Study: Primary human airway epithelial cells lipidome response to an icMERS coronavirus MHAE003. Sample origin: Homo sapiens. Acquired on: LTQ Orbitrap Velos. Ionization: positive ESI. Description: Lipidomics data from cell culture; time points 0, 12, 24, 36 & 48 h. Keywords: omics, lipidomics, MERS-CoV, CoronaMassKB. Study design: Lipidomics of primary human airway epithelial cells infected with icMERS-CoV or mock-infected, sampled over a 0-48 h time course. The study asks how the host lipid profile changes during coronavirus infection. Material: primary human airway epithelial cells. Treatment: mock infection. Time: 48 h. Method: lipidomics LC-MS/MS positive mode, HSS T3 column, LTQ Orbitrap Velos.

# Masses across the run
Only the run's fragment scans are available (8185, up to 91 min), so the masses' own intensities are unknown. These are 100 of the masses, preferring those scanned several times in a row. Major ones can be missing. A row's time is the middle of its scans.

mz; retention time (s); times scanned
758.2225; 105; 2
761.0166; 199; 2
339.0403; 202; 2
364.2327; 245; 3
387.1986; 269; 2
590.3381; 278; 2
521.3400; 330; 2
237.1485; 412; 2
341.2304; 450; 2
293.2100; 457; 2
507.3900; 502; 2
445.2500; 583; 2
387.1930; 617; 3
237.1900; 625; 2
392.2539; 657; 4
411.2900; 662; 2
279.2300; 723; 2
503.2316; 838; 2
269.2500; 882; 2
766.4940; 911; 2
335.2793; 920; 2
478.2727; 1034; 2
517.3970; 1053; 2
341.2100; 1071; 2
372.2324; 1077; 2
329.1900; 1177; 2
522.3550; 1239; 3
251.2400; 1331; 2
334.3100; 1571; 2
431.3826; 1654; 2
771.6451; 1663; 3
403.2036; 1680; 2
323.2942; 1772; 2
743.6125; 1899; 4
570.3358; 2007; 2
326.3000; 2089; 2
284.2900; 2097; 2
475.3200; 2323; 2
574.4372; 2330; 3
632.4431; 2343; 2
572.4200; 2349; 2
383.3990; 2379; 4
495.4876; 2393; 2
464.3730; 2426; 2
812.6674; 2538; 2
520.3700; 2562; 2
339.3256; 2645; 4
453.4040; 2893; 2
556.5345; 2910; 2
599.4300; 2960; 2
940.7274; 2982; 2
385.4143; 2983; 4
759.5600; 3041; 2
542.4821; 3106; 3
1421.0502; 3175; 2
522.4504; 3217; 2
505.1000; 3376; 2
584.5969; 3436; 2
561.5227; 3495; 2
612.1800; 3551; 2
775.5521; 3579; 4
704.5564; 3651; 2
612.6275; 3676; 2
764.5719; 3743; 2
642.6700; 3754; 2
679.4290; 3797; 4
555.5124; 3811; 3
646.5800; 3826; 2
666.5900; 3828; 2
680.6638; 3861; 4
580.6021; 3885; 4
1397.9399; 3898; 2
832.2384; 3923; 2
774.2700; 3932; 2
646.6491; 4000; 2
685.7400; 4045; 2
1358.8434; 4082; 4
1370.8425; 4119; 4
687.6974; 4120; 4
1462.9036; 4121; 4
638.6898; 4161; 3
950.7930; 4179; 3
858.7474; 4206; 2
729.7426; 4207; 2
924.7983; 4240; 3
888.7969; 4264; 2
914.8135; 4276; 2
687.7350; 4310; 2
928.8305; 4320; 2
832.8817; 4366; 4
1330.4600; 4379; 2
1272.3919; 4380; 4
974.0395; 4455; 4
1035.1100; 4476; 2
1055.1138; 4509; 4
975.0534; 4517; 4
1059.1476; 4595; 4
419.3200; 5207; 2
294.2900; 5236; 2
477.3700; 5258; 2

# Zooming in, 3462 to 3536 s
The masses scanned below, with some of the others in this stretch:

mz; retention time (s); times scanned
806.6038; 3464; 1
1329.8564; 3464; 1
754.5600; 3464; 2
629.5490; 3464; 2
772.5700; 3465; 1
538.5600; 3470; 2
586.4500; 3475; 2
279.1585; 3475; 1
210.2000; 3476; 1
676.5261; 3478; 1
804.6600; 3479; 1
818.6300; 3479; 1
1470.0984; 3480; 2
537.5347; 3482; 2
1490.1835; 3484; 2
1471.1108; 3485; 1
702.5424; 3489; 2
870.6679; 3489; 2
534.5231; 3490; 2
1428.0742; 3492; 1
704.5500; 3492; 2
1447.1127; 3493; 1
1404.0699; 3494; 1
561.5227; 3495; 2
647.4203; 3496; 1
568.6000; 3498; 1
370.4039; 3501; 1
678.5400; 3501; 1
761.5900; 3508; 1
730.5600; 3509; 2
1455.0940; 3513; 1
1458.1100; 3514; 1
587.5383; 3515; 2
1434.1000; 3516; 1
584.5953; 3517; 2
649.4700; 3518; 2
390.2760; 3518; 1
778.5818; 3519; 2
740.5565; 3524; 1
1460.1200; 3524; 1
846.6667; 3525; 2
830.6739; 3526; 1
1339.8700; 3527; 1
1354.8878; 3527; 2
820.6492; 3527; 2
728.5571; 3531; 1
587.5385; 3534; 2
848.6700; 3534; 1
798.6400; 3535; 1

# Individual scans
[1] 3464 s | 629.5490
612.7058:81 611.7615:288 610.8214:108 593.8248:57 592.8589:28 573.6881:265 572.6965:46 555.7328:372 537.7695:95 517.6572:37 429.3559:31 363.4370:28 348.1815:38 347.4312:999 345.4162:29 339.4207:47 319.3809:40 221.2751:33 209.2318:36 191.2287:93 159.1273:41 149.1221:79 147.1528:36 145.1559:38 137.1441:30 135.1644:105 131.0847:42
Composition C41H73O4+; not identified further. This scan alone may not settle the call.

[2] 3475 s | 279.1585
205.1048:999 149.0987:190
Best ion formula, uncertain: C16H23O4+. This scan alone may not settle the call. Much of the strong signal is not assigned to this ion.

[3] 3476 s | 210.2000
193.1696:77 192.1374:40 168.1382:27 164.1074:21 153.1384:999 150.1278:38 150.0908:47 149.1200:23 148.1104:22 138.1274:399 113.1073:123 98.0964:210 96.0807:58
Unknown.

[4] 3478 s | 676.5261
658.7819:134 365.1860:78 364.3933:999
Best ion formula, uncertain: C37H75NO7P+.

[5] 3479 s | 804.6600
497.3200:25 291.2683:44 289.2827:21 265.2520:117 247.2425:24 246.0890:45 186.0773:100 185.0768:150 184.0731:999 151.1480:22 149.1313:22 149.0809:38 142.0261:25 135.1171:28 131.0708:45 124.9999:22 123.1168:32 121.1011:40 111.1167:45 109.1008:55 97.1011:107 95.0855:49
Small ions: 109.1008 C8H13+, 97.1011 C7H13+.

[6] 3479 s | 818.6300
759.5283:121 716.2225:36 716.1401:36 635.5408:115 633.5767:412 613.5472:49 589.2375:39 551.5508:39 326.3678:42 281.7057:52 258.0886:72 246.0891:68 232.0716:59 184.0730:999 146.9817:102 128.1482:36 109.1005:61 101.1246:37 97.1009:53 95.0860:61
Small ions: 109.1005 C8H13+, 97.1009 C7H13+, 95.0860 C7H11+.

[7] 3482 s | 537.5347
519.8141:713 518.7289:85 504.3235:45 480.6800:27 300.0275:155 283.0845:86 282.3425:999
Composition C34H69N2O2+; not identified further. This scan alone may not settle the call. Much of the strong signal is not assigned to this ion.

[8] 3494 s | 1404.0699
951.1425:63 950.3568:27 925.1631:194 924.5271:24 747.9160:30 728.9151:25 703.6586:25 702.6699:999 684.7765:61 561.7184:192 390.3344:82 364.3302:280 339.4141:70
Best ion formula, uncertain: C78H153N2O14P2+. This ion alone may not settle the call. Much of the strong signal is not assigned to this ion.

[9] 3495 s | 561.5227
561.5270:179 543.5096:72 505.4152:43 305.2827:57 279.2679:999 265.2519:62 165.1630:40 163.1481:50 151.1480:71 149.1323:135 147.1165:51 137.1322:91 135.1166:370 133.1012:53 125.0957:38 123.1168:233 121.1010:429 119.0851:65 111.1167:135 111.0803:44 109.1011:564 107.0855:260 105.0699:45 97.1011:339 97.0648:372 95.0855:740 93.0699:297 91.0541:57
C37H69O3+; most likely C37H68O3 as [M+H]+. No structure assigned.

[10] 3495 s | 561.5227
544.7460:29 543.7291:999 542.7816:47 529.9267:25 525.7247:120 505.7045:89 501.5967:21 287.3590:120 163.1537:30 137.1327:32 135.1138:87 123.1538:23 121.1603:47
Best ion formula, uncertain: C37H69O3+. This scan alone may not settle the call. Much of the strong signal is not assigned to this ion.

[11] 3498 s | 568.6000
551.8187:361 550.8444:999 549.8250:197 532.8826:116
Reads as inorganic or metal-containing ion.

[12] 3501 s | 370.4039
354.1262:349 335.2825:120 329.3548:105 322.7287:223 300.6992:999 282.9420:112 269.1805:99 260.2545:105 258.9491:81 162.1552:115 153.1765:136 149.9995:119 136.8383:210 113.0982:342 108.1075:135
Best ion formula, uncertain: C24H52NO+. This scan alone may not settle the call. Much of the strong signal is not assigned to this ion.

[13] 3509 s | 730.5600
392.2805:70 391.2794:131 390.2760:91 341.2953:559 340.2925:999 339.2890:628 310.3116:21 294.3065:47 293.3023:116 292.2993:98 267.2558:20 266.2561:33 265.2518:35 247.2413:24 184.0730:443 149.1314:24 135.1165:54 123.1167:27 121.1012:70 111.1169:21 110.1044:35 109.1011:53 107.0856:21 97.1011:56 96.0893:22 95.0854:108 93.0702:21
Small ions: 135.1165 C10H15+, 121.1012 C9H13+, 109.1011 C8H13+, 97.1011 C7H13+, 95.0854 C7H11+.

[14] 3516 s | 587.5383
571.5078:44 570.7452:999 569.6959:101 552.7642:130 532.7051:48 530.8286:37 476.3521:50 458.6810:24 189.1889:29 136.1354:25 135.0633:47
Best ion formula, uncertain: C39H71O3+. This scan alone may not settle the call. Much of the strong signal is not assigned to this ion.

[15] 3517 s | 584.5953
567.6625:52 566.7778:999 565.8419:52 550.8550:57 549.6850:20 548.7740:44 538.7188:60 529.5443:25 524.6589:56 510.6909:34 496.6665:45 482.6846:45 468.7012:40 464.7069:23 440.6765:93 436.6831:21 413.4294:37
Best ion formula, uncertain: C37H78NO3+. This scan alone may not settle the call. Much of the strong signal is not assigned to this ion.

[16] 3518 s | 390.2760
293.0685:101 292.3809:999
Composition C20H41NO4P+; not identified further. This scan alone may not settle the call. Much of the strong signal is not assigned to this ion.

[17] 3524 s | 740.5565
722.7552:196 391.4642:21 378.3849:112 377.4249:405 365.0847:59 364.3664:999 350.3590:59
Best ion formula, uncertain: C42H79NO7P+. This scan alone may not settle the call.

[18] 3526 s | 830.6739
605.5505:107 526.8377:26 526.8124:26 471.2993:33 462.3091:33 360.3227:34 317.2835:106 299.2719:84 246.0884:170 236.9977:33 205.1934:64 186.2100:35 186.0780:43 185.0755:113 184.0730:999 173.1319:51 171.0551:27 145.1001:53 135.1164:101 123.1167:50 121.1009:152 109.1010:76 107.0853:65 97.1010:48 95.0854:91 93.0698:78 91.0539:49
Small ions: 135.1164 C10H15+, 121.1009 C9H13+, 109.1010 C8H13+, 95.0854 C7H11+, 93.0698 C7H9+.

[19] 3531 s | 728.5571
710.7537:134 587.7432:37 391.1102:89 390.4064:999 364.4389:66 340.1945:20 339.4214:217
Composition C41H79NO7P+; not identified further. This scan alone may not settle the call.

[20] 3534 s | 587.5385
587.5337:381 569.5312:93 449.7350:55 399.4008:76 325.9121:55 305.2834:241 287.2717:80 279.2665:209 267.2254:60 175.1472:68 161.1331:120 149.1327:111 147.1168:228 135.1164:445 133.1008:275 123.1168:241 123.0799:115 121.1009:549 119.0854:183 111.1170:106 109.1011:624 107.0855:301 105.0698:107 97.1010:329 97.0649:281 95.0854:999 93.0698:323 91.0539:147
Best ion formula, uncertain: C39H71O3+.

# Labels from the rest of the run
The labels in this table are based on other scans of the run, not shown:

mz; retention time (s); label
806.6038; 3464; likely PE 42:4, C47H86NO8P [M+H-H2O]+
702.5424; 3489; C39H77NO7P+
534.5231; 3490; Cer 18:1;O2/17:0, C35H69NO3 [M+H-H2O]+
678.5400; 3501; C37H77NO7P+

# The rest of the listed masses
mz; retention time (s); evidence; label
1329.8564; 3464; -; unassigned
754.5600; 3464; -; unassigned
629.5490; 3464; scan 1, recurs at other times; probably C41H73O4+ (perhaps background, or a peak's tail)
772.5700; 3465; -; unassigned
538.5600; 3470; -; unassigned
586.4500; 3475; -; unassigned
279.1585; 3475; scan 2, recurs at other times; tentatively C16H23O4+ (the spectrum may be mixed) (perhaps background, or a peak's tail)
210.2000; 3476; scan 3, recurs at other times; unassigned (perhaps background, or a peak's tail)
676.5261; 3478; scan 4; tentatively C37H75NO7P+
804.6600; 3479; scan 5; unassigned
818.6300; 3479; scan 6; unassigned
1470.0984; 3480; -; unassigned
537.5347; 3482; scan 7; probably C34H69N2O2+ (the spectrum may be mixed)
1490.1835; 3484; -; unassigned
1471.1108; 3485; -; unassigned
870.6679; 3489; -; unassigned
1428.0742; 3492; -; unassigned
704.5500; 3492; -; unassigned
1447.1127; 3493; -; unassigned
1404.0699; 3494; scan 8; tentatively C78H153N2O14P2+ (the spectrum may be mixed)
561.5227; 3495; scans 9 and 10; probably C37H68O3 [M+H]+
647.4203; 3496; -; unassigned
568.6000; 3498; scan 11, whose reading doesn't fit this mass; unassigned
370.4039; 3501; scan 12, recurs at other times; tentatively C24H52NO+ (the spectrum may be mixed) (perhaps background, or a peak's tail)
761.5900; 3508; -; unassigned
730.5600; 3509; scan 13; unassigned
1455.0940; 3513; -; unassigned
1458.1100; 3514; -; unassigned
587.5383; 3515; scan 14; tentatively C39H71O3+ (the spectrum may be mixed)
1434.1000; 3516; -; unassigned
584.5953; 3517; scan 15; tentatively C37H78NO3+ (the spectrum may be mixed)
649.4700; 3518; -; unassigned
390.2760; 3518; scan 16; probably C20H41NO4P+ (the spectrum may be mixed)
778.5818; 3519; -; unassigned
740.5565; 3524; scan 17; tentatively C42H79NO7P+
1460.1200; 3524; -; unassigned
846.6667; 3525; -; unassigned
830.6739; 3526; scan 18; unassigned
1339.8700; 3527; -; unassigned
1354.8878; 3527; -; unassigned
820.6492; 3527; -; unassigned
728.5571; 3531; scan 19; probably C41H79NO7P+
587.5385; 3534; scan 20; tentatively C39H71O3+
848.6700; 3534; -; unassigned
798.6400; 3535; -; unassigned